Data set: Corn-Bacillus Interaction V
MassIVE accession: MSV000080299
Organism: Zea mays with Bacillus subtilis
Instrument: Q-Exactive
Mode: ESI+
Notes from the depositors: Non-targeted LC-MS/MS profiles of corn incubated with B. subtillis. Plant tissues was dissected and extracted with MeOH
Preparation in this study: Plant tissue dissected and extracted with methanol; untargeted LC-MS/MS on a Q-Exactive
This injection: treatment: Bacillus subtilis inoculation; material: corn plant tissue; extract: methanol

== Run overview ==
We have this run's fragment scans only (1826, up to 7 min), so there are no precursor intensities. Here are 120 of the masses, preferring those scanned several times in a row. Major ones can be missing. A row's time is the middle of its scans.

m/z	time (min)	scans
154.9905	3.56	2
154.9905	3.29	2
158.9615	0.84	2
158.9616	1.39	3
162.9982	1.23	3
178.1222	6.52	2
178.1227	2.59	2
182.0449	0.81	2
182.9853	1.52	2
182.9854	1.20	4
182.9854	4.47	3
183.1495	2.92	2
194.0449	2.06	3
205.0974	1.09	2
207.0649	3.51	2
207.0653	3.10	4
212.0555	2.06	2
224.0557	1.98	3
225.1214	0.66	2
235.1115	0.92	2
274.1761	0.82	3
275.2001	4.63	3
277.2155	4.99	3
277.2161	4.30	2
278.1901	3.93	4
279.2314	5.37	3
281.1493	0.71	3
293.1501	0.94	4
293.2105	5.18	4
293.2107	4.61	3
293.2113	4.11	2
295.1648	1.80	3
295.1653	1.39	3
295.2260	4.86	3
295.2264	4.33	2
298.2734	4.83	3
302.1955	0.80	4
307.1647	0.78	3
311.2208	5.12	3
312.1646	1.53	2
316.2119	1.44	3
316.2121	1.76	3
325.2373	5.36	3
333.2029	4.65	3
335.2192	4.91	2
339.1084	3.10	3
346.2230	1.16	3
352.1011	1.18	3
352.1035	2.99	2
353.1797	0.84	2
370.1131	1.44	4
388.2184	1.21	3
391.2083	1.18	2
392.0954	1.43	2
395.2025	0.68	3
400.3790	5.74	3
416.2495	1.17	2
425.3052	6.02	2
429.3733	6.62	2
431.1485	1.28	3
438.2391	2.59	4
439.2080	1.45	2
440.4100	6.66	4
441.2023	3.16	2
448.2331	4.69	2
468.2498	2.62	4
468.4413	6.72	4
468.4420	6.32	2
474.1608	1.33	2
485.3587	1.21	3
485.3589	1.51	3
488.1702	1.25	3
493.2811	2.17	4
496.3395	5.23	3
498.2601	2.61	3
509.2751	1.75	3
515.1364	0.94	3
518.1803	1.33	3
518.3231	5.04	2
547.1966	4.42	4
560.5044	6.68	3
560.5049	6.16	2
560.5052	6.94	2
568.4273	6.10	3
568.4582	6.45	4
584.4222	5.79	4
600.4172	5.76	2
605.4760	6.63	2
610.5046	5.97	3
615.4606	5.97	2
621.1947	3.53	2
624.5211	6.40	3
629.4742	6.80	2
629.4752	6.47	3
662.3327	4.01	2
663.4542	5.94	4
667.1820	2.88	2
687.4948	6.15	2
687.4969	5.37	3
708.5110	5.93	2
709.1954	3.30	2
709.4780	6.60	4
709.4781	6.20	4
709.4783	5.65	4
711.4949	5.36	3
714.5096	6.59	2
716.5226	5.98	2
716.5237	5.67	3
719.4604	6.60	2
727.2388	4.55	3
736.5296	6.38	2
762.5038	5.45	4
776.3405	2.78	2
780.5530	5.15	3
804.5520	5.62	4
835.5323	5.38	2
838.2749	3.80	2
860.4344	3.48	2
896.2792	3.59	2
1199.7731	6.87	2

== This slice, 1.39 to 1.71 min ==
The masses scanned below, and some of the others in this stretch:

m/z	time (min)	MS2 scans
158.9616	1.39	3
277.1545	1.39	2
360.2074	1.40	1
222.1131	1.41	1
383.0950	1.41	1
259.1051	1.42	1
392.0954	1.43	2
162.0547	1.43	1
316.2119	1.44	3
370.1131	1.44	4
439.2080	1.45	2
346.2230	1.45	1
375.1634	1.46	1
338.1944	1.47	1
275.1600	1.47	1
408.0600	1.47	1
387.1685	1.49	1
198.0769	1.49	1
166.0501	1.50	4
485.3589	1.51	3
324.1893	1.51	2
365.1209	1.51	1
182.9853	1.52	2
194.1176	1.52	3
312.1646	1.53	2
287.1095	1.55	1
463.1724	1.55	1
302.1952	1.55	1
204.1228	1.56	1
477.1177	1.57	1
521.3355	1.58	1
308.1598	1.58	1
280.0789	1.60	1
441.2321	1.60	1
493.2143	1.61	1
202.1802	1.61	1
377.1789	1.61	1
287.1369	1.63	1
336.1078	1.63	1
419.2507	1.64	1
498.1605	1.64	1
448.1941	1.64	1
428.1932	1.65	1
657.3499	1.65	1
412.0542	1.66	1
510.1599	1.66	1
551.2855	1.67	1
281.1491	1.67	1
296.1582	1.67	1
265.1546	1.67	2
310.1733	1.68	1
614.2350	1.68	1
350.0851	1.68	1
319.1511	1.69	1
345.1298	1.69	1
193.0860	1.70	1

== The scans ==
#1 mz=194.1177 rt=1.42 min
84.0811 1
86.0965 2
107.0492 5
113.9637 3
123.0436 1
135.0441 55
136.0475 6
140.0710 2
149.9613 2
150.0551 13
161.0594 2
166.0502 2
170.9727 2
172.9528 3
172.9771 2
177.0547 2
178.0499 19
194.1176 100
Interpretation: Composition C11H16NO2+; not identified further. Estimated probability 0.98.
Peak assignments:
  86.0965: C5H12N+
  107.0492: C7H7O+ loss of C4H9NO
  135.0441: C8H7O2+ loss of C3H9N
  140.0710: C7H10NO2+ loss of C4H6
  150.0551: C8H8NO2+ loss of C3H8
  194.1176: precursor

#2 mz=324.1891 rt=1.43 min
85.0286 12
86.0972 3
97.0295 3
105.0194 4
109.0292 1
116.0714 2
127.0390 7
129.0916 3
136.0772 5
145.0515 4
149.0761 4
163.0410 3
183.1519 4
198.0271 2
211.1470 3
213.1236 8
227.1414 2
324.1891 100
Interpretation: Small ions: 129.0916 C7H13O2+, 116.0714 C5H10NO2+, 109.0292 C6H5O2+, 86.0972 C5H12N+, 85.0286 C4H5O2+.

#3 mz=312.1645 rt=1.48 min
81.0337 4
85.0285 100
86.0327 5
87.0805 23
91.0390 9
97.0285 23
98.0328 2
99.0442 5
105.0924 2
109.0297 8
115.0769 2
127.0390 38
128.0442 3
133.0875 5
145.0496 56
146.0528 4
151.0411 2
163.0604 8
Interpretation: Likely formula C12H22O8 ([M+NH4]+, ion C12H26NO8+). Estimated probability 1.00.
Peak assignments:
  81.0337: C5H5O+
  85.0285: C4H5O2+
  87.0805: C5H11O+
  91.0390: C3H7O3+
  97.0285: C5H5O2+
  99.0442: C5H7O2+
  127.0390: C6H7O3+
  145.0496: C6H9O4+
  163.0604: C6H11O5+

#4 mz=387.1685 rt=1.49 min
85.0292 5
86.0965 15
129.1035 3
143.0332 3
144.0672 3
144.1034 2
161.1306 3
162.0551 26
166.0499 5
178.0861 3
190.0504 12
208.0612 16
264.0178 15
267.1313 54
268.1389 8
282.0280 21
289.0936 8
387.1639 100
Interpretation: Small ions: 86.0965 C5H12N+, 85.0292 C4H5O2+.

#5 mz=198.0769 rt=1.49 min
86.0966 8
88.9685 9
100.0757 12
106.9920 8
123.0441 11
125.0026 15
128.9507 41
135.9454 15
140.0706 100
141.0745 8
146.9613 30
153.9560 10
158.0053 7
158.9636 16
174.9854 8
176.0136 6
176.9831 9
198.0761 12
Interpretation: Ion formula probably C9H12NO4+. A better scan would help confirm this. Estimated probability 0.81.
Peak assignments:
  100.0757: C5H10NO+ loss of C4H2O3
  123.0441: C7H7O2+ loss of C2H5NO2
  140.0706: C7H10NO2+ loss of C2H2O2
  198.0761: precursor

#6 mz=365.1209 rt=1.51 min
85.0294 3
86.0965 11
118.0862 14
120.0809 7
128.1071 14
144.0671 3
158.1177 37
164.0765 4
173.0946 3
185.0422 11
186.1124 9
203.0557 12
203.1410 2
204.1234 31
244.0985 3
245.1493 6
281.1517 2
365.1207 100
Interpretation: Small ions: 128.1071 C7H14NO+, 120.0809 C8H10N+, 118.0862 C5H12NO2+, 86.0965 C5H12N+.

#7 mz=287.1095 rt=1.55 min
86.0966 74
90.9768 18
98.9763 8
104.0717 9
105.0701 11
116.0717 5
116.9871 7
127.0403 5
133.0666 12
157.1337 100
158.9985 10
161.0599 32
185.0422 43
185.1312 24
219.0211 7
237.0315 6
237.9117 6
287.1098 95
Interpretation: Small ions: 105.0701 C8H9+, 86.0966 C5H12N+.

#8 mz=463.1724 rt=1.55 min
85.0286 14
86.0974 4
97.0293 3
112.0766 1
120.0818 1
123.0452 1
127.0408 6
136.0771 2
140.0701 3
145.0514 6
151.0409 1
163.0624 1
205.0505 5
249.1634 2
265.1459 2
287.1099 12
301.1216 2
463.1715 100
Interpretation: Small ions: 112.0766 C6H10NO+, 97.0293 C5H5O2+, 86.0974 C5H12N+, 85.0286 C4H5O2+.

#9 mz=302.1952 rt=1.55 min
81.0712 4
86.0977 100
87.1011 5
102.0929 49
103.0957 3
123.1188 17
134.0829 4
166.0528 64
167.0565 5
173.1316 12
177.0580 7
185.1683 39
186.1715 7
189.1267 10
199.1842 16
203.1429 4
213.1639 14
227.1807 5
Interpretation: Ion formula probably C15H28NO5+. A better scan would help confirm this. Some main peaks are unassigned, so the spectrum may be mixed.

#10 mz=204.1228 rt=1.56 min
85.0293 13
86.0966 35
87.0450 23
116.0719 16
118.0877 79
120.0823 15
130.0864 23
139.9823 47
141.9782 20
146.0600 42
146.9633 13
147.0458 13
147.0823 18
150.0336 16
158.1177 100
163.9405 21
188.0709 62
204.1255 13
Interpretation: Ion formula probably C9H18NO4+. This spectrum alone may not be enough to confirm it.

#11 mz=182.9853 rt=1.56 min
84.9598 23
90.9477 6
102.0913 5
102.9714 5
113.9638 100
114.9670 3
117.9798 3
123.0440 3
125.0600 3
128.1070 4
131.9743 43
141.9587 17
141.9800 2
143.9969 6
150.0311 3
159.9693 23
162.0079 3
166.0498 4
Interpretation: Likely inorganic or metal-containing ion. Estimated probability 0.80.

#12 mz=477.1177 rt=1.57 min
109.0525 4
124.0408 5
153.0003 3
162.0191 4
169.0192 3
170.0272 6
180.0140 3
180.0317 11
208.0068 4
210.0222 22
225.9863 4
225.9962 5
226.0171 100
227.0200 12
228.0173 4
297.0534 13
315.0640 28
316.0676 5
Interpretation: Likely formula C18H24N2O11S ([M+H]+, ion C18H25N2O11S+). Estimated probability 0.74.
Peak assignments:
  170.0272: C7H8NO2S+
  208.0068: C9H6NO3S+
  210.0222: C9H8NO3S+
  226.0171: C9H8NO4S+
  297.0534: C12H13N2O5S+
  315.0640: C12H15N2O6S+

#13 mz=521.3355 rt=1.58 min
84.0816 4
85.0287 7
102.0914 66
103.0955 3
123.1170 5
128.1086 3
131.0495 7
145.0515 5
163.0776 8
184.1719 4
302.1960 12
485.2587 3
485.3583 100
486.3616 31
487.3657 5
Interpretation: Neutral losses: HCl to 485.3583. Small ions: 123.1170 C9H15+, 85.0287 C4H5O2+.

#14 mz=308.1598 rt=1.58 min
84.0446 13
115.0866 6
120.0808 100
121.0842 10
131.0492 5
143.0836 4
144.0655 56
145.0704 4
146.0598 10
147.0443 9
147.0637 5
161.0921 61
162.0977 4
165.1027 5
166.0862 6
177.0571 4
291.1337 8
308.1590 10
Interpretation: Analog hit: Phe-Gln | NC(=O)CCC(NC(=O)C(N)Cc1ccccc1)C(=O)O | [M+H]+ | delta +14.0157 | +CH2. Ion C15H22N3O4+, neutral C15H21N3O4. The scaffold is a hypothesis.
Peak assignments:
  84.0446: C4H6NO+
  115.0866: C5H11N2O+
  120.0808: C8H10N+
  131.0492: C9H7O+
  144.0655: C6H10NO3+
  161.0921: C6H13N2O3+
  165.1027: C9H13N2O+
  291.1337: C15H19N2O4+ loss of NH3
  308.1590: precursor

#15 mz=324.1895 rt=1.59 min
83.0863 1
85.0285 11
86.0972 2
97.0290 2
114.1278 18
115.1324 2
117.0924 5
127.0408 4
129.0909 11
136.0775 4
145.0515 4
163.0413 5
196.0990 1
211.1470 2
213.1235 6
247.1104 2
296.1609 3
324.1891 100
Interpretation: Likely formula C14H27N3O4 ([M+Na]+, ion C14H27N3NaO4+). Another ion of the same compound would help confirm this. Estimated probability 0.88.
Peak assignments:
  83.0863: C6H11+
  85.0285: C4H5O2+
  86.0972: C5H12N+
  97.0290: C5H5O2+
  114.1278: C7H16N+
  127.0408: C9H5N+•
  129.0909: C7H13O2+
  145.0515: C9H7NO+•
  213.1235: C10H17N2O3+
  324.1891: precursor

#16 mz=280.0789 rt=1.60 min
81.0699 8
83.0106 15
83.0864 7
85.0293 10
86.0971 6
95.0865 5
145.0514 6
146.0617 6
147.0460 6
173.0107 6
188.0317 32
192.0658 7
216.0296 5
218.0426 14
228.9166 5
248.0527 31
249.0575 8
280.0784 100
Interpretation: Ion formula probably C11H15NNaO6+. A better scan would help confirm this. Estimated probability 0.76.
Peak assignments:
  81.0699: C6H9+
  83.0106: C2H4NaO2+
  83.0864: C6H11+
  85.0293: C4H5O2+
  86.0971: C5H12N+
  95.0865: C7H11+
  145.0514: C9H7NO+•
  188.0317: C8H7NNaO3+ loss of C3H8O3
  192.0658: C10H10NO3+
  218.0426: C9H9NNaO4+ loss of C2H6O2
  248.0527: C10H11NNaO5+ loss of CH4O
  280.0784: precursor

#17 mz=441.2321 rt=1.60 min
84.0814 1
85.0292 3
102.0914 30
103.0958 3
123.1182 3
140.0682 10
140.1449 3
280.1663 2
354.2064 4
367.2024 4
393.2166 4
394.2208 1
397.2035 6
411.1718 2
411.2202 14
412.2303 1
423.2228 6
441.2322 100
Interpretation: Ion formula probably C18H34N4NaO7+. Another ion of the same compound would help confirm this. Estimated probability 0.72.
Peak assignments:
  84.0814: C5H10N+
  85.0292: C4H5O2+
  102.0914: C5H12NO+
  140.0682: C5H11NNaO2+
  411.2202: C17H32N4NaO6+ loss of CH2O
  423.2228: C18H32N4NaO6+ loss of H2O
  441.2322: precursor

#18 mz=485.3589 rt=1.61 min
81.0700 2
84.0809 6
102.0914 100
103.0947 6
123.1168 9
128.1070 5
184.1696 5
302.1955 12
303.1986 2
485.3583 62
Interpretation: Likely CC1(C)CC(OC(=O)CCC(=O)OC2CC(C)(C)N(CCO)C(C)(C)C2)CC(C)(C)N1CCO (C26H48N2O6, [M+H]+). Estimated probability 0.72. Likely class: Piperidines.
Peak assignments:
  84.0809: C5H10N+ tetrahydropyridinium (piperidine type)
  102.0914: C5H12NO+
  123.1168: C9H15+
  128.1070: C7H14NO+
  184.1696: C11H22NO+ from *C1CC(C)(C)N(CCO)C(C)(C)C1
  302.1955: C15H28NO5+ from *OC(=O)CCC(=O)OC1CC(C)(C)N(CCO)C(C)(C)C1
  485.3583: precursor
Structure candidates for C26H48N2O6 [M+H]+, most likely first:
  CC1(C)CC(OC(=O)CCC(=O)OC2CC(C)(C)N(CCO)C(C)(C)C2)CC(C)(C)N1CCO, p=0.72
  CCON1C(C)(C)CC(OC(=O)CCC(=O)OC2CC(C)(C)N(OCC)C(C)(C)C2)CC1(C)C, p=0.04
  something else, p=0.24

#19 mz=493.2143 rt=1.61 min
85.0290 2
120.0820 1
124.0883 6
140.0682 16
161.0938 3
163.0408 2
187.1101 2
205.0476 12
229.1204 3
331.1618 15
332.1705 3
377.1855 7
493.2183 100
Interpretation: Neutral losses: C6H10O5 to 331.1618. Small ions: 85.0290 C4H5O2+.

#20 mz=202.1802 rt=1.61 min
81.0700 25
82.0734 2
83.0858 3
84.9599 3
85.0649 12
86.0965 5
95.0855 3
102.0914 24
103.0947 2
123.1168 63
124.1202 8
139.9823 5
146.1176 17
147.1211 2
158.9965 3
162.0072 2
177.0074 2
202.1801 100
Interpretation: Likely 4-Hydroxy-1-(2-hydroxyethyl)-2,2,6,6-tetramethylpiperidine, CC1(C)CC(O)CC(C)(C)N1CCO (C11H23NO2, [M+H]+). Estimated probability 0.78.
Peak assignments:
  81.0700: C6H9+
  83.0858: C6H11+
  85.0649: C5H9O+
  86.0965: C5H12N+
  95.0855: C7H11+
  102.0914: C5H12NO+
  123.1168: C9H15+
  146.1176: C7H16NO2+ loss of C4H8
  202.1801: precursor
Structure candidates for C11H23NO2 [M+H]+, most likely first:
  4-Hydroxy-1-(2-hydroxyethyl)-2,2,6,6-tetramethylpiperidine, CC1(C)CC(O)CC(C)(C)N1CCO, p=0.78
  1-(1-hydroxyethyl)-2,2,6,6-tetramethylpiperidin-4-ol, CC(O)N1C(C)(C)CC(O)CC1(C)C, p=0.05
  something else, p=0.17

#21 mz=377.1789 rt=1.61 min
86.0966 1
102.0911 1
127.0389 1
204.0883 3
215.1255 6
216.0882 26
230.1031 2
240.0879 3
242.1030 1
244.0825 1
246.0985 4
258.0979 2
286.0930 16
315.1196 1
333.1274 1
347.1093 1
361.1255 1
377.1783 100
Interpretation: Ion formula probably C15H30NaO9+. A better scan would help confirm this.

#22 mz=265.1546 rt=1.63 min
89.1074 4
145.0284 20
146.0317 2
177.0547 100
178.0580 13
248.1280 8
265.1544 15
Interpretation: Level 2: Feruloylputrescine | C14H20N2O3 | [M+H]+ | COc1cc(C=CC(=O)NCCCCN)ccc1O. Compound class: Phenylpropanoids and polyketides / Cinnamic acids and derivatives.
Peak assignments:
  89.1074: C4H13N2+ from *NCCCCN
  145.0284: C9H5O2+
  177.0547: C10H9O3+ feruloyl acylium
  248.1280: C14H18NO3+ loss of NH3
  265.1544: precursor

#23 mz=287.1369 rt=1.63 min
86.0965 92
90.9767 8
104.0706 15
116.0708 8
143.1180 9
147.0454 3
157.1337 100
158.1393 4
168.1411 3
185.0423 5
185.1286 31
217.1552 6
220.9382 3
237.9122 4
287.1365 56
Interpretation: Appears at about the same time as scan 22, and together they fit one molecule, C14H20N2O3, as [M+H]+ there and [M+Na]+ here. Going by this scan only: [M+Na]+ of C14H20N2O3; best candidate, uncertain: Propacetamol, CCN(CC)CC(=O)Oc1ccc(NC(C)=O)cc1. A better scan would help confirm this. Estimated probability 0.54.
Peak assignments:
  86.0965: C5H12N+
  104.0706: C4H10NO2+
  116.0708: C5H10NO2+
  143.1180: C7H15N2O+
  157.1337: C8H17N2O+
  185.1286: C9H17N2O2+
  287.1365: precursor
Structure candidates for C14H20N2O3 [M+Na]+, most likely first:
  Propacetamol, CCN(CC)CC(=O)Oc1ccc(NC(C)=O)cc1, p=0.54
  something else, p=0.46

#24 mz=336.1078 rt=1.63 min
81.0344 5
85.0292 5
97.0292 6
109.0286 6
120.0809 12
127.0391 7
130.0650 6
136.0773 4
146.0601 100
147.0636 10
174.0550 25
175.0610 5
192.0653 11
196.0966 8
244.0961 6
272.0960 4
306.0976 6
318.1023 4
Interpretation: Composition C16H18NO7+; not identified further. Estimated probability 0.96.
Peak assignments:
  81.0344: C5H5O+
  85.0292: C4H5O2+
  97.0292: C5H5O2+
  109.0286: C6H5O2+
  120.0809: C8H10N+
  127.0391: C6H7O3+
  130.0650: C9H8N+
  146.0601: C9H8NO+
  174.0550: C10H8NO2+
  192.0653: C10H10NO3+
  196.0966: C10H14NO3+
  244.0961: C14H14NO3+ loss of C2H4O4
  306.0976: C15H16NO6+ loss of CH2O

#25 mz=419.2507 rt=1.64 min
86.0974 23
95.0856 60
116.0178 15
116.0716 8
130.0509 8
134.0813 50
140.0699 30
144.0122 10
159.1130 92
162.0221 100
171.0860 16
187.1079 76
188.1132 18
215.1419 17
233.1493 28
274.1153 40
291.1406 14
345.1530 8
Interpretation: Ion formula probably C18H35N4O7+. Estimated probability 0.74.
Peak assignments:
  86.0974: C5H12N+
  95.0856: C7H11+
  116.0716: C5H10NO2+
  130.0509: C5H8NO3+
  134.0813: C5H12NO3+
  140.0699: C7H10NO2+
  159.1130: C7H15N2O2+
  187.1079: C8H15N2O3+
  233.1493: C10H21N2O4+
  274.1153: C11H18N2O6+•

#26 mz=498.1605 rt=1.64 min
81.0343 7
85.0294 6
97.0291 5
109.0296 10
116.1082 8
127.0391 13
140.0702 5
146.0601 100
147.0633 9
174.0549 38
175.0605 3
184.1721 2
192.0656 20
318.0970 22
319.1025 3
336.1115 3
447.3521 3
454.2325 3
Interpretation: Composition C22H28NO12+; not identified further. Estimated probability 0.99.
Peak assignments:
  81.0343: C5H5O+
  85.0294: C4H5O2+
  97.0291: C5H5O2+
  127.0391: C6H7O3+
  140.0702: C7H10NO2+
  146.0601: C9H8NO+
  174.0549: C10H8NO2+
  192.0656: C10H10NO3+
  318.0970: C16H16NO6+

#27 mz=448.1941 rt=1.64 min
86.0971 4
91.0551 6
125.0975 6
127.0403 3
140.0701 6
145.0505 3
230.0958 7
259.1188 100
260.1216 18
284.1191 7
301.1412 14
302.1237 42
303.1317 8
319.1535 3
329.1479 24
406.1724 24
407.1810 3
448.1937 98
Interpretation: [M+H]+ of C19H25N7O6; best candidate, uncertain: NC1=NC2NCC(CNc3ccc(C(=O)NC(CCC(=O)O)C(=O)O)cc3)NC2C(=O)N1. Estimated probability 0.56. Likely class: Carboxylic acids and derivatives.
Peak assignments:
  86.0971: C5H12N+
  91.0551: C7H7+
  140.0701: C7H10NO2+
  302.1237: C14H16N5O3+
  303.1317: C11H19N4O6+
  406.1724: C18H24N5O6+ loss of CH2N2
  448.1937: precursor
Structure candidates for C19H25N7O6 [M+H]+, most likely first:
  NC1=NC2NCC(CNc3ccc(C(=O)NC(CCC(=O)O)C(=O)O)cc3)NC2C(=O)N1, p=0.56
  something else, p=0.44

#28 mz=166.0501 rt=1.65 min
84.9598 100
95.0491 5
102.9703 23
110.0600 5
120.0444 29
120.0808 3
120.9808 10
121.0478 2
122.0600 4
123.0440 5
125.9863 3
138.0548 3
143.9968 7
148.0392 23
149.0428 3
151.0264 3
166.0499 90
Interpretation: Ion formula probably C8H8NO3+. Possibly formed in the source.

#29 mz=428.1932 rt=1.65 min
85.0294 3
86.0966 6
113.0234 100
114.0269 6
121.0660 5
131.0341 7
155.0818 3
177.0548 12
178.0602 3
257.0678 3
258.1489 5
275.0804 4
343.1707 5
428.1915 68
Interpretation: Small ions: 113.0234 C5H5O3+, 86.0966 C5H12N+.

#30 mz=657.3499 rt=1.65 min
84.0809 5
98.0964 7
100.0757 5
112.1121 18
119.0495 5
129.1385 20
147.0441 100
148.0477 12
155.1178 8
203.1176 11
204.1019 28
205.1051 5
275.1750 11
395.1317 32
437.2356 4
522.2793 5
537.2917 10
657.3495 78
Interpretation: Ion formula probably C34H49N4O9+. Estimated probability 0.74.
Peak assignments:
  84.0809: C5H10N+
  98.0964: C6H12N+
  100.0757: C5H10NO+
  112.1121: C7H14N+
  119.0495: C8H7O+
  129.1385: C7H17N2+
  147.0441: C9H7O2+
  155.1178: C8H15N2O+
  203.1176: C12H15N2O+
  204.1019: C12H14NO2+
  275.1750: C16H23N2O2+
  522.2793: C26H40N3O8+
  537.2917: C26H41N4O8+
  657.3495: precursor
Structure candidates for C34H48N4O9 [M+H]+, most likely first:
  O=C1CC(c2ccc(O)cc2)NCCCNCCCCN(C(=O)C=Cc2ccc(OC3OC(CO)C(O)C(O)C3O)cc2)CCCN1 (in silico), p=0.11
  O=C1CC(c2ccc(OC3OC(CO)C(O)C(O)C3O)cc2)NCCCNCCCCN(C(=O)C=Cc2ccc(O)cc2)CCCN1 (in silico), p=0.03
  something else, p=0.86

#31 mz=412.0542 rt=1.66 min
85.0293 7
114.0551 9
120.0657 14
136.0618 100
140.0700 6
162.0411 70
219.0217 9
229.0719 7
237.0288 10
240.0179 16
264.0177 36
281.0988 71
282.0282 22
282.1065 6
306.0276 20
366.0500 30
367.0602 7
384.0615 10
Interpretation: Neutral losses: CH2O2 to 366.0500. Small ions: 120.0657 C4H10NO3+, 114.0551 C5H8NO2+, 85.0293 C4H5O2+.

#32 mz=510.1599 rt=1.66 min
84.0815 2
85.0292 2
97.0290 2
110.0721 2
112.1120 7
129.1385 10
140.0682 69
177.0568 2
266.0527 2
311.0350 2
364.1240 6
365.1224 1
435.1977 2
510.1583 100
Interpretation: Ion formula probably C21H29NNaO12+. Another ion of the same compound would help confirm this. Estimated probability 0.80.
Peak assignments:
  112.1120: C7H14N+
  140.0682: C5H11NNaO2+
  364.1240: C14H22NO10+
  510.1583: precursor

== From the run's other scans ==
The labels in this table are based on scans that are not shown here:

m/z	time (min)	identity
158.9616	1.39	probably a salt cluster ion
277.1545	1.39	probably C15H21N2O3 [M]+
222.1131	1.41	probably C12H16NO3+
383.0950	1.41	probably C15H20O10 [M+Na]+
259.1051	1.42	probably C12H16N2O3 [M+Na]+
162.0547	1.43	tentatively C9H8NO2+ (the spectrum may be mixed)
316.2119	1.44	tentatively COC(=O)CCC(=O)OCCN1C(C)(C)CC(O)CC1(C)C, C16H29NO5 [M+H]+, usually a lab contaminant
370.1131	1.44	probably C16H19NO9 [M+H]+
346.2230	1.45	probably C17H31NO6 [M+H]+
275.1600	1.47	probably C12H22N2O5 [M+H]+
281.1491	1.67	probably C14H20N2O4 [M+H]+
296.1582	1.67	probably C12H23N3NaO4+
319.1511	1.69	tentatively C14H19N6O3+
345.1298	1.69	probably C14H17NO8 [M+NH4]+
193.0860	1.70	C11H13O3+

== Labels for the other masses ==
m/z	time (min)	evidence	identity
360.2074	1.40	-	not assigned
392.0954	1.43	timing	probably [M+Na]+ of the molecule that gives 370.1131 (C16H19NO9)
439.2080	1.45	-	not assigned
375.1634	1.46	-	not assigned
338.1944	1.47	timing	probably [M+Na]+ of the molecule that gives 316.2119 (tentatively COC(=O)CCC(=O)OCCN1C(C)(C)CC(O)CC1(C)C), usually a lab contaminant
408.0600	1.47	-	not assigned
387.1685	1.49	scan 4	not assigned
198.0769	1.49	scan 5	tentatively C9H12NO4+
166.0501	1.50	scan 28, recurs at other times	tentatively C8H8NO3+ (perhaps background, or a peak's tail)
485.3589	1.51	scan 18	likely CC1(C)CC(OC(=O)CCC(=O)OC2CC(C)(C)N(CCO)C(C)(C)C2)CC(C)(C)N1CCO, C26H48N2O6 [M+H]+, usually a lab contaminant
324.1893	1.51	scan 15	probably C14H27N3O4 [M+Na]+
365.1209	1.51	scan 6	not assigned
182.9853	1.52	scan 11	probably an inorganic or metal-containing ion
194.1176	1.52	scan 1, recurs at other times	C11H16NO2+ (perhaps background, or a peak's tail)
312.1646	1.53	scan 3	probably C12H22O8 [M+NH4]+
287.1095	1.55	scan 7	not assigned
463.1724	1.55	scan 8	not assigned
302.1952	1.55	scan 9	tentatively C15H28NO5+ (the spectrum may be mixed)
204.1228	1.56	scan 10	tentatively C9H18NO4+
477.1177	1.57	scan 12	probably C18H24N2O11S [M+H]+
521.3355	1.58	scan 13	not assigned
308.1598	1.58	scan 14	probably C15H21N3O4 [M+H]+
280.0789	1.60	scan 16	tentatively C11H15NNaO6+
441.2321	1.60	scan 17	tentatively C18H34N4NaO7+
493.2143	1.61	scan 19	not assigned
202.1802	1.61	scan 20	likely 4-Hydroxy-1-(2-hydroxyethyl)-2,2,6,6-tetramethylpiperidine, C11H23NO2 [M+H]+, usually a lab contaminant
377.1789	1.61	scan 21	tentatively C15H30NaO9+
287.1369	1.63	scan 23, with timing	tentatively Propacetamol, C14H20N2O3 [M+Na]+, though it may just be [M+Na]+ of the molecule that gives 265.1546 (putatively Feruloylputrescine)
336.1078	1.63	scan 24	C16H18NO7+
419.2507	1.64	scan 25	tentatively C18H35N4O7+
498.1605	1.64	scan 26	C22H28NO12+
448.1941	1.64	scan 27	tentatively NC1=NC2NCC(CNc3ccc(C(=O)NC(CCC(=O)O)C(=O)O)cc3)NC2C(=O)N1, C19H25N7O6 [M+H]+
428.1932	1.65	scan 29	not assigned
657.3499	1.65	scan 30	tentatively C34H49N4O9+
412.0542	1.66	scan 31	not assigned
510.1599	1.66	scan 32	tentatively C21H29NNaO12+
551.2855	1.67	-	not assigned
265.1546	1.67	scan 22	putatively Feruloylputrescine, C14H20N2O3 [M+H]+
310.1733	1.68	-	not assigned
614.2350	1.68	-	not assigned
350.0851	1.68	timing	probably [M+Na]+ of the molecule that gives 345.1298 (C14H17NO8)

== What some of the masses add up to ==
- At 1.44 min, 2 masses probably come from one molecule, tentatively COC(=O)CCC(=O)OCCN1C(C)(C)CC(O)CC1(C)C (C16H29NO5), usually a lab contaminant: 316.2119 [M+H]+ and 338.1944 [M+Na]+.
- At 1.44 min, 2 masses probably come from one molecule, C16H19NO9: 370.1131 [M+H]+ and 392.0954 [M+Na]+.
- At 1.69 min, 2 masses probably come from one molecule, C14H17NO8: 345.1298 [M+NH4]+ and 350.0851 [M+Na]+.